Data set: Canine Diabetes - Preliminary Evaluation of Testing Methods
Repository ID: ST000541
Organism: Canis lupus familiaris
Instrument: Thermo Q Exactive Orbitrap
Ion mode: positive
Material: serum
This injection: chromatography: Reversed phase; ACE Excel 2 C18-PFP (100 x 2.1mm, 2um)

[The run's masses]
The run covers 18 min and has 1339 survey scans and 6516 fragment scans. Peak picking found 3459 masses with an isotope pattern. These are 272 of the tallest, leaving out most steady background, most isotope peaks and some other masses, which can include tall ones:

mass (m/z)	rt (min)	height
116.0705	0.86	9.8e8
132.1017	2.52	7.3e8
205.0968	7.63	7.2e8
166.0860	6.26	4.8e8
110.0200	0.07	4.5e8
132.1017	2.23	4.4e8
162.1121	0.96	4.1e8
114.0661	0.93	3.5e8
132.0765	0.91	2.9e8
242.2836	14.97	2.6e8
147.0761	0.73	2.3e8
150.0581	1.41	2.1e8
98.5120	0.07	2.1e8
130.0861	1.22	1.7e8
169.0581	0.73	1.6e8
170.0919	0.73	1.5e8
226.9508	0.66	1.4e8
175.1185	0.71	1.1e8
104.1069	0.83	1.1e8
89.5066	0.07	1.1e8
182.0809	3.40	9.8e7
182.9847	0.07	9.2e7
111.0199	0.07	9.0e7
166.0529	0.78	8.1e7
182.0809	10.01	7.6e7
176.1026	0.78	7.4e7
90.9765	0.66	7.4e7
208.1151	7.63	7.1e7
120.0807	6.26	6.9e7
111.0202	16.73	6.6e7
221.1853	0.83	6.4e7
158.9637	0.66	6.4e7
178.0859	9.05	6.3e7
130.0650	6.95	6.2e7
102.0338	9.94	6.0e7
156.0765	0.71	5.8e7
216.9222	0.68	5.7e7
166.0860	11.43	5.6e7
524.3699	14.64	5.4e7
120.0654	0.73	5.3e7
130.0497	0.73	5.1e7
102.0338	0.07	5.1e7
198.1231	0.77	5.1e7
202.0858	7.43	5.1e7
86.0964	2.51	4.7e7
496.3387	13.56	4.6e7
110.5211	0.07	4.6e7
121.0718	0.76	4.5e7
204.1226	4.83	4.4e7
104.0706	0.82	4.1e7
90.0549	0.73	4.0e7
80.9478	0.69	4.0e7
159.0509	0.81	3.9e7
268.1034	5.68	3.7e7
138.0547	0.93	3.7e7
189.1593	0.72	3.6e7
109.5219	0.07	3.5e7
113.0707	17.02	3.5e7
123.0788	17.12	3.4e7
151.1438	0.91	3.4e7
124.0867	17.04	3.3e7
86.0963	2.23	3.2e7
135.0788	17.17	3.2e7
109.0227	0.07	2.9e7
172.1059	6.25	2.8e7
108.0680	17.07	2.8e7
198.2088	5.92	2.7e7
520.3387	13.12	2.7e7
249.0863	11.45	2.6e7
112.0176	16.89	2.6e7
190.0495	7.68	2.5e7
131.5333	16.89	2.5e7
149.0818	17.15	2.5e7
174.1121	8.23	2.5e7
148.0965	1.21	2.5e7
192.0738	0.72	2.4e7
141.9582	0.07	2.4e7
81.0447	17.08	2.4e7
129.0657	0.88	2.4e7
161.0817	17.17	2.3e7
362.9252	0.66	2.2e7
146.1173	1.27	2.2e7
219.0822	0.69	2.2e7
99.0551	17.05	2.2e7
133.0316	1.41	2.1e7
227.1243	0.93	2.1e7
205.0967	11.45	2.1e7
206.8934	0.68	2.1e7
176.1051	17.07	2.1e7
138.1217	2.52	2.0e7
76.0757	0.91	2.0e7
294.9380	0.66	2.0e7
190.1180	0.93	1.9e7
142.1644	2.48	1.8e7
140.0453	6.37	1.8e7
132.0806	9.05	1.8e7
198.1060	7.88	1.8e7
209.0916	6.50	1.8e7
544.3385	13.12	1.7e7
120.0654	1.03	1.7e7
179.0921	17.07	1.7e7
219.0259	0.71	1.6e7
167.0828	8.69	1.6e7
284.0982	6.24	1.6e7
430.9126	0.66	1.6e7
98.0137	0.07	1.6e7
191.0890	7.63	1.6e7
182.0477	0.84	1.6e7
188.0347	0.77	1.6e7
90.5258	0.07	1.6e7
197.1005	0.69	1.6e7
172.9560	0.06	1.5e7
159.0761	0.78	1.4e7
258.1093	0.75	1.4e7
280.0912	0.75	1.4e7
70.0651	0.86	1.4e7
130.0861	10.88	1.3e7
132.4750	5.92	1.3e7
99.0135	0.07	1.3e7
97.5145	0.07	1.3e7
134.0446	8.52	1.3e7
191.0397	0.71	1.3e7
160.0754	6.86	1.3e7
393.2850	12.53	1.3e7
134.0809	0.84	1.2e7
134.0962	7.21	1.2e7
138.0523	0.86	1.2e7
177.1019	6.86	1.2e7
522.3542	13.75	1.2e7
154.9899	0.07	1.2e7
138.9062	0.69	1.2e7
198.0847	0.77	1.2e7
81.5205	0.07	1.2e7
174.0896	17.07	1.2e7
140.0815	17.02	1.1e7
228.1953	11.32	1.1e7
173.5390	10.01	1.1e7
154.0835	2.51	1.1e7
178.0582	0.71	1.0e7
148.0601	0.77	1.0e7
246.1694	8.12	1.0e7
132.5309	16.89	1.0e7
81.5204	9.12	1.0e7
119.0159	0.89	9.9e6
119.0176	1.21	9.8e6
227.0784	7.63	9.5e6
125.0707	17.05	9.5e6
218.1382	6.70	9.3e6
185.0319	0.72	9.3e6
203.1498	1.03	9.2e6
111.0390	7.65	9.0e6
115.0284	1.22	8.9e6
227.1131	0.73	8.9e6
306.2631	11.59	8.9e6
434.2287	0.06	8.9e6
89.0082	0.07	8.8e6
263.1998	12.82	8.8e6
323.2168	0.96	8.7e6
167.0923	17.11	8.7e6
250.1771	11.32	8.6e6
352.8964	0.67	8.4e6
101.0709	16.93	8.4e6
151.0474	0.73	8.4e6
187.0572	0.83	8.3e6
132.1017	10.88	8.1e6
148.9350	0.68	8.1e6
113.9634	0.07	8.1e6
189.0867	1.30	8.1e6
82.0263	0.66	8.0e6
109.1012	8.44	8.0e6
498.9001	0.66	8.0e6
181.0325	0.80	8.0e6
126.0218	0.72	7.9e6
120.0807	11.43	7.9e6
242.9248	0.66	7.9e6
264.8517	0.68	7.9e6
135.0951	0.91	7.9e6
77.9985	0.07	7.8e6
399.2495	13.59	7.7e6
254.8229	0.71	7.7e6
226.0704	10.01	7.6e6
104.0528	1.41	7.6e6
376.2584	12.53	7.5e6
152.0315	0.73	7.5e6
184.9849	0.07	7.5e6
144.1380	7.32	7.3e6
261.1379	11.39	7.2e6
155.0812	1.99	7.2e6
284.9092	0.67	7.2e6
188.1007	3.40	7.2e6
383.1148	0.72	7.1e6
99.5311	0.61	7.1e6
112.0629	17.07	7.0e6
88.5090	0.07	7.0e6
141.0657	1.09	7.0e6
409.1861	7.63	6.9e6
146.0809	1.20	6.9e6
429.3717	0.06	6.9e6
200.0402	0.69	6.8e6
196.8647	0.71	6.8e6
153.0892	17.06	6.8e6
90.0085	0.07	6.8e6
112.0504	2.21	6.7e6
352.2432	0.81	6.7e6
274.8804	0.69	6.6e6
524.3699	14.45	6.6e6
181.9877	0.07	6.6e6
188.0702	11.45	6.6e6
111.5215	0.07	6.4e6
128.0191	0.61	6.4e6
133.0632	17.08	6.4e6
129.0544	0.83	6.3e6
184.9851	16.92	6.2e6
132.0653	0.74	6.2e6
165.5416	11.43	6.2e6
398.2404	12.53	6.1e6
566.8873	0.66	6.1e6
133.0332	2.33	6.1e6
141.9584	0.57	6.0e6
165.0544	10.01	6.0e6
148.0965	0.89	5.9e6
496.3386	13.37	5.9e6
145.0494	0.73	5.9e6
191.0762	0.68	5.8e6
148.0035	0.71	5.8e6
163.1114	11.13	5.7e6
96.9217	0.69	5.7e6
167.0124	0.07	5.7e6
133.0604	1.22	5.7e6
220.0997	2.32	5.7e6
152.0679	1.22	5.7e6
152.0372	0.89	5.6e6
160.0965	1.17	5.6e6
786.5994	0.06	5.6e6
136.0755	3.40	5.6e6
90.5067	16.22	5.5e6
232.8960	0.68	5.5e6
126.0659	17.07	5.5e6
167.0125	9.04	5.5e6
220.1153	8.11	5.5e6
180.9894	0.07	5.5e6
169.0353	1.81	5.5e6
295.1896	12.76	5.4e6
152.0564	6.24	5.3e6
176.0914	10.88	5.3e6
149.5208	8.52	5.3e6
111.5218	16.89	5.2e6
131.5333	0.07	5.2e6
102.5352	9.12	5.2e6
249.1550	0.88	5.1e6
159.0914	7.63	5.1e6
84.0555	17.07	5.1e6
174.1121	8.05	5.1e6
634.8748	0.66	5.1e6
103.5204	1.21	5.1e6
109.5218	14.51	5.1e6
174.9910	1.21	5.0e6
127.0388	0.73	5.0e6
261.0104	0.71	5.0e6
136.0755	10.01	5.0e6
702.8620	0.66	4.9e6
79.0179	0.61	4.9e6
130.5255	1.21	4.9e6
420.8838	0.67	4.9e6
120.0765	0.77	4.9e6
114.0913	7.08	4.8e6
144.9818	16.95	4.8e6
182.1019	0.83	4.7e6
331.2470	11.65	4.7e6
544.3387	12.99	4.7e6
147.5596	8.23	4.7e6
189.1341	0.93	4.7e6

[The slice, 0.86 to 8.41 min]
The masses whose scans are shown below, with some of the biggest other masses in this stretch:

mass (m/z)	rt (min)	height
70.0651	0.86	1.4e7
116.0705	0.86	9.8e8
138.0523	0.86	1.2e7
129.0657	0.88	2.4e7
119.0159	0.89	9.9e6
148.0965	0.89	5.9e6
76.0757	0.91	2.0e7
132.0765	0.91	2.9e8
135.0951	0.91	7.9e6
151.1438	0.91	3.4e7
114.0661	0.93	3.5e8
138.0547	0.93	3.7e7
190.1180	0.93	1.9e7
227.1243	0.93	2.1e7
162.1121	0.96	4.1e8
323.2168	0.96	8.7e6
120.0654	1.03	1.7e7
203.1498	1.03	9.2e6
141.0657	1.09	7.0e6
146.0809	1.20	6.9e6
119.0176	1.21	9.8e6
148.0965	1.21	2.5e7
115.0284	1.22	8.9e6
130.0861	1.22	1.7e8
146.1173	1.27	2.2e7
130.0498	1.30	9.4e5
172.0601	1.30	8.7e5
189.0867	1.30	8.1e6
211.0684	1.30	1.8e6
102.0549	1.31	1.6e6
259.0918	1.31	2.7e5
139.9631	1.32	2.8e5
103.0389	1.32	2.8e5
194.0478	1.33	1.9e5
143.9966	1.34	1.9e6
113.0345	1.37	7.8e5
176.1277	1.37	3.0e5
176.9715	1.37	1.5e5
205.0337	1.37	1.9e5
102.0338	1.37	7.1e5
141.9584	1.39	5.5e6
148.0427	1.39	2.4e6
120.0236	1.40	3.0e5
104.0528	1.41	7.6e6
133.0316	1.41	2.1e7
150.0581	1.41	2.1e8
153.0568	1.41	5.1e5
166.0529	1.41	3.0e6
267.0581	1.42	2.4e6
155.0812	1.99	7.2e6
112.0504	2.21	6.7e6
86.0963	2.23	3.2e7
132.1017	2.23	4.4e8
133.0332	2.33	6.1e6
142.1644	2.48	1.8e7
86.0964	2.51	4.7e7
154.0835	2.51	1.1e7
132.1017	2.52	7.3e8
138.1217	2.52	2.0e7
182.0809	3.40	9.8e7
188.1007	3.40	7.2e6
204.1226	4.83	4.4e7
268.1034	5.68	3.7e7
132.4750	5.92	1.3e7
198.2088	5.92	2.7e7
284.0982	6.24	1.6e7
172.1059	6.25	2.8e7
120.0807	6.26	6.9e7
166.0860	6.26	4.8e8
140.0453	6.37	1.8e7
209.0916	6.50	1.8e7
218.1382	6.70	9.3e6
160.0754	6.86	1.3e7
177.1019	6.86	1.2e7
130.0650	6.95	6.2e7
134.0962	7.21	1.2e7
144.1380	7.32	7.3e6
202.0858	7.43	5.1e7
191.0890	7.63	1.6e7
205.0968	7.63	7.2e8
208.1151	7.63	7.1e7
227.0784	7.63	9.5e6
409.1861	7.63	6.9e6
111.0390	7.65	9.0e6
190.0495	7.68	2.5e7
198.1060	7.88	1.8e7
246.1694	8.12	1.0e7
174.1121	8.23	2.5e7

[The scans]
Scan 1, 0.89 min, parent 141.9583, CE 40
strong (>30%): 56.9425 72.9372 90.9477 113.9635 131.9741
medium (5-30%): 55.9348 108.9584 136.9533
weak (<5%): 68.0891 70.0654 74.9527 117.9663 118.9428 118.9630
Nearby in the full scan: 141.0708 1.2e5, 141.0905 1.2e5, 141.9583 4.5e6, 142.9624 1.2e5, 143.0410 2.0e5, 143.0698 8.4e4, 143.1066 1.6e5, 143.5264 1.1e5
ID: Reads as inorganic or metal-containing ion.

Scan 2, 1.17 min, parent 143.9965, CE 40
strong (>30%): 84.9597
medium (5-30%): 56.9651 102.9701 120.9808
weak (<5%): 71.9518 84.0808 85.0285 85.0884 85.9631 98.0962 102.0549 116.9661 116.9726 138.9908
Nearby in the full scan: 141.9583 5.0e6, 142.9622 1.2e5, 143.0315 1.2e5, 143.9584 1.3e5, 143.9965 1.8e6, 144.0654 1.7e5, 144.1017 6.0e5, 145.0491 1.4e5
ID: Reads as calcium adduct ion (CaC4H5N2Na+).

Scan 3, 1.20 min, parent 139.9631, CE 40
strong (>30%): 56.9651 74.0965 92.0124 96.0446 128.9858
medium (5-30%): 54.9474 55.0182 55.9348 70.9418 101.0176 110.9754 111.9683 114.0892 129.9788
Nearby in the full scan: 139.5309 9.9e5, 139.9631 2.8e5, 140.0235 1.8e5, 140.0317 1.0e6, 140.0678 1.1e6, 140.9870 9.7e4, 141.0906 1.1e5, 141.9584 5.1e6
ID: Reads as inorganic or metal-containing ion. This scan alone may not settle the call. The spectrum may be mixed.

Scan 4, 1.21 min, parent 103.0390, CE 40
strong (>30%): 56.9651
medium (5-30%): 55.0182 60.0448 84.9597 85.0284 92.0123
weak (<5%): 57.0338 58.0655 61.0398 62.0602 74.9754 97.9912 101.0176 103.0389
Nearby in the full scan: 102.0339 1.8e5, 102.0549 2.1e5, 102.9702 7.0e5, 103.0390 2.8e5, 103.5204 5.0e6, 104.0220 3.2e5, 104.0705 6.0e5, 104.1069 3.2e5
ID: Ion formula C4H7O3+; adduct and structure open. This ion alone may not settle the call. Some main peaks are unassigned, so the spectrum may be mixed. The spectrum may be mixed.

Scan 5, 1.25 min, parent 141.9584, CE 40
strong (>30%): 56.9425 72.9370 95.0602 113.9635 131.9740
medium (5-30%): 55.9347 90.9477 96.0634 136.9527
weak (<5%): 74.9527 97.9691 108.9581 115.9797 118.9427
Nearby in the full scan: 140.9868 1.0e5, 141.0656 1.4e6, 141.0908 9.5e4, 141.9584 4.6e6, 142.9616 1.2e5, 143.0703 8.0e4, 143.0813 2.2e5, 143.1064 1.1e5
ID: Reads as inorganic or metal-containing ion.

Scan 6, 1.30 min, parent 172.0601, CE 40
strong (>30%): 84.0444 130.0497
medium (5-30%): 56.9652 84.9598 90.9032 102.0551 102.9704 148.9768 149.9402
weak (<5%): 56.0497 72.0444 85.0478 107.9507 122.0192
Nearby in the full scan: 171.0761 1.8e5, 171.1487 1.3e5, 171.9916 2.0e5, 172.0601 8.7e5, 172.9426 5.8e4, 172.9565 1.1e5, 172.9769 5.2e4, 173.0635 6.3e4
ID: Ion formula C7H10NO4+; adduct and structure open. This scan alone may not settle the call.
Structure candidates, most likely first:
- N-acetyl-dl-glutamic acid, CC(=O)NC(CCC(=O)O)C(=O)O as [M+H-H2O]+, p=25%
- 1-acetyl-5-oxopyrrolidine-2-carboxylic acid, CC(=O)N1C(=O)CCC1C(=O)O as [M+H]+, p=5%
- acetyl 5-oxopyrrolidine-2-carboxylate, CC(=O)OC(=O)C1CCC(=O)N1 as [M+H]+, p=3%
- something else, p=67%
Annotated peaks:
- 56.0497: C3H6N+ (C4H4O4 lost)
- 84.0444: C4H6NO+ (C3H4O3 lost)
- 102.0551: C4H8NO2+ (C3H2O2 lost)
- 130.0497: C5H8NO3+ (C2H2O lost)

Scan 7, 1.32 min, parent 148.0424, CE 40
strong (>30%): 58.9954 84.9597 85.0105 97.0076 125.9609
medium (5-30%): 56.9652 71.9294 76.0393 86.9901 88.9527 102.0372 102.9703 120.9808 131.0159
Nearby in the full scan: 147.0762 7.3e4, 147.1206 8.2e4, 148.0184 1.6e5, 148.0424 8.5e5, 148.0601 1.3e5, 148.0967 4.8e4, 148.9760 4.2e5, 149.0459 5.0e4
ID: Best ion formula, uncertain: C5H10NO2S+. Some main peaks are unassigned, so the spectrum may be mixed.

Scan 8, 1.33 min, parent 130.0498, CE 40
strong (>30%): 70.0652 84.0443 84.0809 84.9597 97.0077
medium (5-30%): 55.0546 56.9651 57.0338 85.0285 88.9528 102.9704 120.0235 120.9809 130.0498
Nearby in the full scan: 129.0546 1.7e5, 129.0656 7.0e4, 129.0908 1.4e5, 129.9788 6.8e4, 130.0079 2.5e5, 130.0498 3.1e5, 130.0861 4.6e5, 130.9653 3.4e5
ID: Best ion formula, uncertain: C5H8NO3+. May be an in-source fragment. Some main peaks are unassigned, so the spectrum may be mixed. The spectrum may be mixed.

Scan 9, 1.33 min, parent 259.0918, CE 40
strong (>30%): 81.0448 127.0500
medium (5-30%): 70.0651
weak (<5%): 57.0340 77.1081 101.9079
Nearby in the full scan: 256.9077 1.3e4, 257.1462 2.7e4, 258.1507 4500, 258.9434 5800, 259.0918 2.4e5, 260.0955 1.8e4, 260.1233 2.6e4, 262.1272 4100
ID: Ion C10H15N2O6+, likely [M+H]+ of C10H14N2O6; structure open.
Structure candidates for C10H14N2O6 [M+H]+, most likely first:
- Imidazoleacetic acid riboside, O=C(O)Cc1cn(C2OC(CO)C(O)C2O)cn1, p=35%
- O=C(O)Cc1cncn1C1OC(CO)C(O)C1O, p=5%
- something else, p=60%
Annotated peaks:
- 70.0651: C4H8N+ (C6H7NO6 lost)
- 81.0448: C4H5N2+ (C6H10O6 lost)
- 127.0500: C5H7N2O2+ (C5H8O4 lost)

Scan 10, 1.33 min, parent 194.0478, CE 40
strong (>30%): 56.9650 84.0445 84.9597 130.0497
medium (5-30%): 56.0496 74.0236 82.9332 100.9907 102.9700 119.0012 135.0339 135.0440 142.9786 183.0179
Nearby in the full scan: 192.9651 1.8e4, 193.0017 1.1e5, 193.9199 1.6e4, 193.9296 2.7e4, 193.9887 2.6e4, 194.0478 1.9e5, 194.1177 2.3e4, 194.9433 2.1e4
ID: Best ion formula, uncertain: C6H12NO4S+. This spectrum alone may not be enough to confirm it.
Annotated peaks:
- 56.0496: C3H6N+ (C3H6O4S lost)
- 74.0236: C2H4NO2+ (C4H8O2S lost)
- 84.0445: C4H6NO+ (C2H6O3S lost)
- 130.0497: C5H8NO3+ (CH4OS lost)

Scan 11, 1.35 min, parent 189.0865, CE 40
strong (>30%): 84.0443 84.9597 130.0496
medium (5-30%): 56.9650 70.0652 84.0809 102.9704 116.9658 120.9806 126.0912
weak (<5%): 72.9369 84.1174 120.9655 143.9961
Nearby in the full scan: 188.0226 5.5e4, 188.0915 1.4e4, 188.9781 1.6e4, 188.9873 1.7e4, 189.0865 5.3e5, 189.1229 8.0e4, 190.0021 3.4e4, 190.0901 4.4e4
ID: Tentatively Aceglutamide, CC(=O)NC(CCC(N)=O)C(=O)O (C7H12N2O4, [M+H]+). Class: Carboxylic acids and derivatives.
Structure candidates for C7H12N2O4 [M+H]+, most likely first:
- Aceglutamide, CC(=O)NC(CCC(N)=O)C(=O)O, p=64%
- 5-acetamido-2-amino-5-oxopentanoic acid, CC(=O)NC(=O)CCC(N)C(=O)O, p=3%
- something else, p=33%
Annotated peaks:
- 70.0652: C4H8N+ (C3H5NO4 lost)
- 84.0443: C4H6NO+ (C3H7NO3 lost)
- 84.0809: C5H10N+ (C2H3NO4 lost)
- 130.0496: C5H8NO3+ (C2H5NO lost)

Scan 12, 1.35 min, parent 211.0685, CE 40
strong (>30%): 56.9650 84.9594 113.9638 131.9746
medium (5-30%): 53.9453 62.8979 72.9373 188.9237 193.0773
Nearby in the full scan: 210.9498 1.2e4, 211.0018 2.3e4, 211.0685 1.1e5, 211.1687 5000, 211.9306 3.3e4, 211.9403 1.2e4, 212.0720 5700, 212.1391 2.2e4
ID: Comes out with scan 11, and the two masses fit one molecule, C7H12N2O4, as [M+H]+ there and [M+Na]+ here. The ion is then C7H12N2NaO4+.

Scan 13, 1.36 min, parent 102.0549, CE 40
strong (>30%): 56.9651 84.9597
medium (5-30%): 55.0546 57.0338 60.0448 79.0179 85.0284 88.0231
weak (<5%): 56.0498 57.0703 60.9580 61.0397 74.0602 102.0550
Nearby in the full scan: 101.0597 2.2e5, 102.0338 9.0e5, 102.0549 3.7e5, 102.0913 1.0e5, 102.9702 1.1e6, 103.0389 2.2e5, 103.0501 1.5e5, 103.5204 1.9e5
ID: Appears at about the same time as scan 6, which has this ion among its fragments, so it may be a piece formed before the scan. Going by this scan only: Ion formula C4H8NO2+; adduct and structure open. May be an in-source fragment. Some main peaks are unassigned, so the spectrum may be mixed. The spectrum may be mixed.

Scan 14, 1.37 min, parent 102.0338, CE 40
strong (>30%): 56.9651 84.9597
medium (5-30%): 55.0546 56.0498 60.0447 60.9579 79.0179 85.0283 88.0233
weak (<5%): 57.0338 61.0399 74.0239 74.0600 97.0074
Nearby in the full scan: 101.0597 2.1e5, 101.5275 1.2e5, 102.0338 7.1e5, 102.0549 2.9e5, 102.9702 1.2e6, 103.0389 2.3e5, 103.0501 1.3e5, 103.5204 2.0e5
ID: Not annotated. The spectrum may be mixed.

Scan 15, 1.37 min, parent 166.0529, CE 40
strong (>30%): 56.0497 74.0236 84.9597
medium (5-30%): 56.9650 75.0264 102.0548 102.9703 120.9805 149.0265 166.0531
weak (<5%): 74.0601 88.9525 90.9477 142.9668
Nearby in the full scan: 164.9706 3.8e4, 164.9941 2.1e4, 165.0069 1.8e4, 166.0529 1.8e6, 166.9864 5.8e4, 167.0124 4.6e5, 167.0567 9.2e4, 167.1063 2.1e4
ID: Likely Methionine sulfoxide, C[S+]([O-])CCC(N)C(=O)O (C5H11NO3S, [M+H]+). Class: Carboxylic acids and derivatives.
Structure candidates for C5H11NO3S [M+H]+, most likely first:
- Methionine sulfoxide, C[S+]([O-])CCC(N)C(=O)O, p=80%
- something else, p=20%
Annotated peaks:
- 56.0497: C3H6N+ (C2H6O3S lost)
- 74.0236: C2H4NO2+ (C3H8OS lost)
- 74.0601: C3H8NO+ (C2H4O2S lost)
- 102.0548: C4H8NO2+ from *CCC(N)C(=O)O
- 149.0265: C5H9O3S+ (NH3 lost)
- 166.0531: C5H12NO3S+ (precursor)

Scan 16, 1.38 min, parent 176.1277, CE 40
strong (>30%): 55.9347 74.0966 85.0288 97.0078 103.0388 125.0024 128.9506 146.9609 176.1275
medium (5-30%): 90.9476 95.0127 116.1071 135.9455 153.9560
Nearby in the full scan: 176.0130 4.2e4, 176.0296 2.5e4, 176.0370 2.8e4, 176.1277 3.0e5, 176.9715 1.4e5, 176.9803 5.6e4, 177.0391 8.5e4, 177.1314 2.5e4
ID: Best ion formula, uncertain: C8H18NO3+.

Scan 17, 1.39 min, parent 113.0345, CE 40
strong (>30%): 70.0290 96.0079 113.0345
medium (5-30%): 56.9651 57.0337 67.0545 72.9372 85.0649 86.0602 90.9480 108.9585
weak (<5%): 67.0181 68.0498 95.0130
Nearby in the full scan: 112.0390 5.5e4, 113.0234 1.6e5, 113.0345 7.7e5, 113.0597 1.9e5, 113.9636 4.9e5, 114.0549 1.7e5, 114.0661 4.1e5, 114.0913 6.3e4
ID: Likely Uracil, O=c1cc[nH]c(=O)[nH]1 (C4H4N2O2, [M+H]+).
Structure candidates for C4H4N2O2 [M+H]+, most likely first:
- Uracil, O=c1cc[nH]c(=O)[nH]1, p=74%
- something else, p=26%
Annotated peaks:
- 57.0337: C3H5O+ (CN2O lost)
- 70.0290: C3H4NO+ (HNCO lost)
- 96.0079: C4H2NO2+ (NH3 lost)
- 113.0345: C4H5N2O2+ (precursor)

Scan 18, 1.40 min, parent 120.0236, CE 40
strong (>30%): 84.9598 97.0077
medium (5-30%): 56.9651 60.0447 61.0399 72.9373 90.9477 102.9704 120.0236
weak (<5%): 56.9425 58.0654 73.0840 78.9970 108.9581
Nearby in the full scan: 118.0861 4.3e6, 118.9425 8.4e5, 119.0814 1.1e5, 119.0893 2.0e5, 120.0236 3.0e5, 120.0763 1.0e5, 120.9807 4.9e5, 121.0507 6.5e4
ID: Reads as inorganic or metal-containing ion.

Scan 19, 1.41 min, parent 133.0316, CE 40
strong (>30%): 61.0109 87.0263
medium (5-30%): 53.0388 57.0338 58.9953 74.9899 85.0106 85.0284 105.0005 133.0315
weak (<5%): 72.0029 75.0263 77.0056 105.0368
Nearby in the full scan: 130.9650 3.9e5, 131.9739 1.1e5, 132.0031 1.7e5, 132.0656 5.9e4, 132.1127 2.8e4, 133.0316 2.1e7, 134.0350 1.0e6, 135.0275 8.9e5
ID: Ion formula C5H9O2S+; adduct and structure open. Class: Lactones.
Annotated peaks:
- 53.0388: C4H5+ (CH4O2S lost)
- 57.0338: C3H5O+ (C2H4OS lost)
- 58.9953: C2H3S+ (C3H6O2 lost)
- 61.0109: C2H5S+ (C3H4O2 lost)
- 74.9899: C2H3OS+ (C3H6O lost)
- 85.0106: C4H5S+ (CH4O2 lost)
- 85.0284: C4H5O2+ (CH4S lost)
- 87.0263: C4H7S+ (CH2O2 lost)
- 105.0005: C3H5O2S+ (C2H4 lost)
- 105.0368: C4H9OS+ (CO lost)
- 133.0315: C5H9O2S+ (precursor)

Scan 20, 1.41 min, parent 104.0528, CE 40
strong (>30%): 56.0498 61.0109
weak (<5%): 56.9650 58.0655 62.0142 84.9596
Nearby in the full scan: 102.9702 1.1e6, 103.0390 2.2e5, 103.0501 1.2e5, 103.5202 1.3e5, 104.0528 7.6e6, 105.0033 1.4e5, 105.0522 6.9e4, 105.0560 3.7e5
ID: Ion formula C4H10NS+; adduct and structure open. May be an in-source fragment.
Annotated peaks:
- 56.0498: C3H6N+ (CH4S lost)
- 61.0109: C2H5S+ (C2H5N lost)

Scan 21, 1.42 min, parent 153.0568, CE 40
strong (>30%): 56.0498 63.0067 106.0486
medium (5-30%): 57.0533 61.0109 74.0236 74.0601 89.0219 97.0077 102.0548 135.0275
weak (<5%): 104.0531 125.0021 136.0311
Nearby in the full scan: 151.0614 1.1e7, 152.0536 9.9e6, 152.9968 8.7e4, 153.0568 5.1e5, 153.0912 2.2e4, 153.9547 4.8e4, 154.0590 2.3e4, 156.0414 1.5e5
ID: Unknown.

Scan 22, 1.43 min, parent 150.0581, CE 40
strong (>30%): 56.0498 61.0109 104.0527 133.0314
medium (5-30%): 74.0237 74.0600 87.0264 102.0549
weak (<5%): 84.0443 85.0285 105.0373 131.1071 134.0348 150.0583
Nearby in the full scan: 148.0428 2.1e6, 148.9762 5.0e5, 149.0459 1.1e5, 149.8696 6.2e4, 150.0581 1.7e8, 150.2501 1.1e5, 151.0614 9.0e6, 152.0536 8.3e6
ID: Neutral formula C5H11NO2S ([M+H]+); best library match Methionine, SMILES CSCCC(N)C(=O)O.
Annotated peaks:
- 56.0498: C3H6N+ (C2H6O2S lost)
- 61.0109: C2H5S+ (C3H7NO2 lost)
- 74.0237: C2H4NO2+ (C3H8S lost)
- 74.0600: C3H8NO+ (C2H4OS lost)
- 84.0443: C4H6NO+
- 85.0285: C4H5O2+
- 87.0264: C4H7S+ (CH5NO2 lost)
- 102.0549: C4H8NO2+ (CH4S lost)
- 104.0527: C4H10NS+ (CH2O2 lost)
- 105.0373: C4H9OS+ (CH3NO lost)
- 133.0314: C5H9O2S+ (NH3 lost)
- 150.0583: C5H12NO2S+ (precursor)

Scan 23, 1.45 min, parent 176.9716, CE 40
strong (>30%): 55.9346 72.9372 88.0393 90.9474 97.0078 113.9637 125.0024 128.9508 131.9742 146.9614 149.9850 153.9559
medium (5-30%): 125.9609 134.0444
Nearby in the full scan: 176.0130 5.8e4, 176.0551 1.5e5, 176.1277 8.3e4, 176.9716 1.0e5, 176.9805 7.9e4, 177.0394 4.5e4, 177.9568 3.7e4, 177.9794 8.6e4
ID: Reads as inorganic or metal-containing ion. The spectrum may be mixed.

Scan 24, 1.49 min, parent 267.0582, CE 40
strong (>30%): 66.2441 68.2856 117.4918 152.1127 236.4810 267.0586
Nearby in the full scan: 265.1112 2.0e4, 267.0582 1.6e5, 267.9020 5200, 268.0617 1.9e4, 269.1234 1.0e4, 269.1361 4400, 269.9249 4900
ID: Ion formula C9H12N2NaO6+; adduct and structure open. This ion alone may not settle the call. Some main peaks are unassigned, so the spectrum may be mixed.

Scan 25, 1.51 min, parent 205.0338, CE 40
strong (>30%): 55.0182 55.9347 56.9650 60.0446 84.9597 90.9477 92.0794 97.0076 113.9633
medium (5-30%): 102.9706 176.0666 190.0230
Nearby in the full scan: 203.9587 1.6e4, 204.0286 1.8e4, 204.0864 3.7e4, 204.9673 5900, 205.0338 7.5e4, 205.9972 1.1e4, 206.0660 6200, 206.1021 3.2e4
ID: No annotation.

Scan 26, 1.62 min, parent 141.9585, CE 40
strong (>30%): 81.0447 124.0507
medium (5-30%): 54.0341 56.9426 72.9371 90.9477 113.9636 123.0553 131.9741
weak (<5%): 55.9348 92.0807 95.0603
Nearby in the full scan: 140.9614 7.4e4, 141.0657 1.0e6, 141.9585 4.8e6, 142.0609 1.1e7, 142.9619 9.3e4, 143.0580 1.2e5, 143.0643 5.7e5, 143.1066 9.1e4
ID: Reads as inorganic or metal-containing ion. This scan alone may not settle the call. The spectrum may be mixed.

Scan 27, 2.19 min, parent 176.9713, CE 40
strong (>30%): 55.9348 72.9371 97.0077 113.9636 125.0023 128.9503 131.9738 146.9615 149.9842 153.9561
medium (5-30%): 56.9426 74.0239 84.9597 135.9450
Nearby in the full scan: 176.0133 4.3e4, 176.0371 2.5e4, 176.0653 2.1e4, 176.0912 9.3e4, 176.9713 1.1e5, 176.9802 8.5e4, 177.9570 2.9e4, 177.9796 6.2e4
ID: Reads as inorganic or metal-containing ion.

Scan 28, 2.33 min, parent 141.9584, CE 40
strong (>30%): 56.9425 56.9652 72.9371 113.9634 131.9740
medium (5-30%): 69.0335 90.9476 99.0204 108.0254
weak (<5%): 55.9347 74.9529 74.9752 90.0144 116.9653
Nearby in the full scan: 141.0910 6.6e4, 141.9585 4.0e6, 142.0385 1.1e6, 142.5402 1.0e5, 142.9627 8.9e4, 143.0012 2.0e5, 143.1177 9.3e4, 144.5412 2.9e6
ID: Reads as inorganic or metal-containing ion.

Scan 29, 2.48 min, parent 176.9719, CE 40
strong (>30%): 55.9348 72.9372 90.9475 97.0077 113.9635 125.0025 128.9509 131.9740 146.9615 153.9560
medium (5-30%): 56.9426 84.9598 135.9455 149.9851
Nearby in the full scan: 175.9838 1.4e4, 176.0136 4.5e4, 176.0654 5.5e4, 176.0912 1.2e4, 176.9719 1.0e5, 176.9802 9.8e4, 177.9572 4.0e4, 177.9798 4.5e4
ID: Reads as inorganic or metal-containing ion.

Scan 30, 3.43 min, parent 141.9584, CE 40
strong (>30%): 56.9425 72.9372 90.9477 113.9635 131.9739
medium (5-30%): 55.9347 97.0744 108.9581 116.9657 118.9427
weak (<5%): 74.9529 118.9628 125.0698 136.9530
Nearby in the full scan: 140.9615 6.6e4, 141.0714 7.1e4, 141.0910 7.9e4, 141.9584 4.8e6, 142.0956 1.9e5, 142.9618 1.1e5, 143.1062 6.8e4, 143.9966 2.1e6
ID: Reads as inorganic or metal-containing ion.

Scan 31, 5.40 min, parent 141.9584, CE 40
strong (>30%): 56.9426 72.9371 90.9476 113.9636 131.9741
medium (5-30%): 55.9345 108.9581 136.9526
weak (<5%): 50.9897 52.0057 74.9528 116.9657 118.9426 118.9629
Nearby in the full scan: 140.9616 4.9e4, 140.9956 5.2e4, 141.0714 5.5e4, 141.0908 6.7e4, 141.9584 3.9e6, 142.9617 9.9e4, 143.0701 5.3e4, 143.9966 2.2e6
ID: Reads as inorganic or metal-containing ion.

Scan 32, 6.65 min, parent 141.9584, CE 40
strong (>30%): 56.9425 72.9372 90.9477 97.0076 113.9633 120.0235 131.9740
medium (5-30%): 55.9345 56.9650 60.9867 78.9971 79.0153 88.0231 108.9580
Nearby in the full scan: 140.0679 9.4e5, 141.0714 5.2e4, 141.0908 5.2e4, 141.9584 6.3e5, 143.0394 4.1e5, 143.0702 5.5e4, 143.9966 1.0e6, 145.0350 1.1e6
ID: Reads as iron adduct ion (FeC3H4NO2+).

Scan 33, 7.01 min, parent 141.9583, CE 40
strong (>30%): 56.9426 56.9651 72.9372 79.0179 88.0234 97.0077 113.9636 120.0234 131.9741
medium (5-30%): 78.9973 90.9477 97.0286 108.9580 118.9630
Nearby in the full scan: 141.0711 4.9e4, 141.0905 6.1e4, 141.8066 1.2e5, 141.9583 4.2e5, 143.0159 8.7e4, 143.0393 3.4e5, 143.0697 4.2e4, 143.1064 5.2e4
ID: Reads as iron adduct ion (FeC3H4NO2+). This scan alone may not settle the call.

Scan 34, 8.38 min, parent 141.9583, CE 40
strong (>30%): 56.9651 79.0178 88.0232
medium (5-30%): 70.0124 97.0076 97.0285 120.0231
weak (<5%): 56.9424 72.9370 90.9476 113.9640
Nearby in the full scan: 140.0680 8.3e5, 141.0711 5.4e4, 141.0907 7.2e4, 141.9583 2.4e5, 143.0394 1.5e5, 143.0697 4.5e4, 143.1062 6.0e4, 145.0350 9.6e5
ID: No confident match or formula.

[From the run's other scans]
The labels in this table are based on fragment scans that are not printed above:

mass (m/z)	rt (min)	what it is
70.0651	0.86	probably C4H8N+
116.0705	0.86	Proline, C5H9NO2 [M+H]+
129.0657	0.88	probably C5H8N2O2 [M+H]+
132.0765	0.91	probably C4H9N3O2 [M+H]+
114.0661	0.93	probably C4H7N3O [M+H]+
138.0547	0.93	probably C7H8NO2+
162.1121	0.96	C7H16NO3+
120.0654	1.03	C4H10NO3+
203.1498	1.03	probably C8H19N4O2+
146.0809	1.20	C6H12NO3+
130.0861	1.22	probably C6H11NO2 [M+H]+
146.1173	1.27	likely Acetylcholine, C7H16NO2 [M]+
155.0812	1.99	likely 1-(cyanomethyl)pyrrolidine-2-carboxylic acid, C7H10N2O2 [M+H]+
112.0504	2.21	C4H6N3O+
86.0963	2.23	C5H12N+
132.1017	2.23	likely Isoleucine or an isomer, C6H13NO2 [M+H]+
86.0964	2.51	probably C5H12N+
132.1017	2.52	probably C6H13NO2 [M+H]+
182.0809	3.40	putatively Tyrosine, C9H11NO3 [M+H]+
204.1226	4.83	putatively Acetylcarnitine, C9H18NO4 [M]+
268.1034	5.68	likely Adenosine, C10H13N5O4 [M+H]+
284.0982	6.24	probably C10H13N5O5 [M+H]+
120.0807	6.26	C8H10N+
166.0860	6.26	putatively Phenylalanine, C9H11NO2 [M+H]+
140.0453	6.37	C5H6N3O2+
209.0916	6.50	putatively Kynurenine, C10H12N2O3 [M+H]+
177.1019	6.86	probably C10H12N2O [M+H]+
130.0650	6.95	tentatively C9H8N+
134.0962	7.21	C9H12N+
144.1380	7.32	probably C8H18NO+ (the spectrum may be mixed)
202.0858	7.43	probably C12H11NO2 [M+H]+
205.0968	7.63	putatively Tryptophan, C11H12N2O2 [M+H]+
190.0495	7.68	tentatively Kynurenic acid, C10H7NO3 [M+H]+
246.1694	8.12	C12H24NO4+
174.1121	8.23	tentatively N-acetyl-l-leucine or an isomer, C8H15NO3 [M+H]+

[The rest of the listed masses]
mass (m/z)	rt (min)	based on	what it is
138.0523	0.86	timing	probably [M+Na]+ of the molecule that gives 116.0705 (Proline)
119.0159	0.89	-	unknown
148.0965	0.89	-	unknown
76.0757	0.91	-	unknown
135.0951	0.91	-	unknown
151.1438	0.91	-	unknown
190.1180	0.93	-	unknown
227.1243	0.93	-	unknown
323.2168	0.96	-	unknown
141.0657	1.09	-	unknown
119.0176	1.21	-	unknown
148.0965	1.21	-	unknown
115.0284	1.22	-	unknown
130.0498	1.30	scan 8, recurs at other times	tentatively C5H8NO3+ (the spectrum may be mixed) (perhaps background, or a peak's tail)
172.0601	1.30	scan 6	probably C7H10NO4+
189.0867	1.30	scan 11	tentatively Aceglutamide, C7H12N2O4 [M+H]+
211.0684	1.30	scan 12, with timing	probably [M+Na]+ of the molecule that gives 189.0867 (tentatively Aceglutamide)
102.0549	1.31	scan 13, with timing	C4H8NO2+, probably an in-source fragment of the molecule that gives 172.0601 (C7H10NO4+)
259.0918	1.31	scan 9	probably C10H14N2O6 [M+H]+
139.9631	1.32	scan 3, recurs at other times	probably an inorganic or metal-containing ion (perhaps background, or a peak's tail)
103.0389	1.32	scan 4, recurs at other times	probably C4H7O3+ (the spectrum may be mixed) (perhaps background, or a peak's tail)
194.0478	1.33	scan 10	tentatively C6H12NO4S+
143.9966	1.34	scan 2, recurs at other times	probably a calcium adduct ion (perhaps background, or a peak's tail)
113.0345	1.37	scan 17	likely Uracil, C4H4N2O2 [M+H]+
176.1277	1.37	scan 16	tentatively C8H18NO3+
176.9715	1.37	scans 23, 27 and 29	probably an inorganic or metal-containing ion
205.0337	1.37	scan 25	unknown
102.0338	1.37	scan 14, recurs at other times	unknown (perhaps background, or a peak's tail)
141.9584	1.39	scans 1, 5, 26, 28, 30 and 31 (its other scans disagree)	probably an inorganic or metal-containing ion
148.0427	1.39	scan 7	tentatively C5H10NO2S+ (the spectrum may be mixed)
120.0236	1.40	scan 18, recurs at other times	probably an inorganic or metal-containing ion (perhaps background, or a peak's tail)
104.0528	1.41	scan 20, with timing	C4H10NS+, probably an in-source fragment of the molecule that gives 150.0581 (putatively Methionine)
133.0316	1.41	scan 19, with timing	probably [M+H-NH3]+ of the molecule that gives 150.0581 (putatively Methionine)
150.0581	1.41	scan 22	putatively Methionine, C5H11NO2S [M+H]+
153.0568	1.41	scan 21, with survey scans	probably an isotope peak of 150.0581
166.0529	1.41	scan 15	likely Methionine sulfoxide, C5H11NO3S [M+H]+
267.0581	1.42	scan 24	probably C9H12N2NaO6+ (the spectrum may be mixed)
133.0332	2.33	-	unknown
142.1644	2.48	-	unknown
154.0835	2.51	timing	probably [M+Na]+ of the molecule that gives 132.1017 (C6H13NO2)
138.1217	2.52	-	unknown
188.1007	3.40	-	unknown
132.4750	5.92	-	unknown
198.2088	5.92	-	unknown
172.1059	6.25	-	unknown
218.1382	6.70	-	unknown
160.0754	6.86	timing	probably [M+H-NH3]+ of the molecule that gives 177.1019 (C10H12N2O)
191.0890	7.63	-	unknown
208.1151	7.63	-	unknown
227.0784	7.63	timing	probably [M+Na]+ of the molecule that gives 205.0968 (putatively Tryptophan)
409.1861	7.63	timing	probably [2M+H]+ of the molecule that gives 205.0968 (putatively Tryptophan)
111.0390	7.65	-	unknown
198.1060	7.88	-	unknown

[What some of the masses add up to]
- At 0.86 min, 2 masses probably come from one molecule, Proline (C5H9NO2): 116.0705 [M+H]+ and 138.0523 [M+Na]+.
- At 1.30 min, 2 masses probably come from one molecule, tentatively Aceglutamide (C7H12N2O4): 189.0867 [M+H]+ and 211.0684 [M+Na]+.
- At 1.41 min, 3 masses probably come from one molecule, putatively Methionine (C5H11NO2S): 150.0581 [M+H]+, 133.0316 [M+H-NH3]+ and 104.0528 fragment.
- At 2.52 min, 2 masses probably come from one molecule, C6H13NO2: 132.1017 [M+H]+ and 154.0835 [M+Na]+.
- At 6.86 min, 2 masses probably come from one molecule, C10H12N2O: 177.1019 [M+H]+ and 160.0754 [M+H-NH3]+.
- At 7.63 min, 3 masses probably come from one molecule, putatively Tryptophan (C11H12N2O2): 205.0968 [M+H]+, 227.0784 [M+Na]+ and 409.1861 [2M+H]+.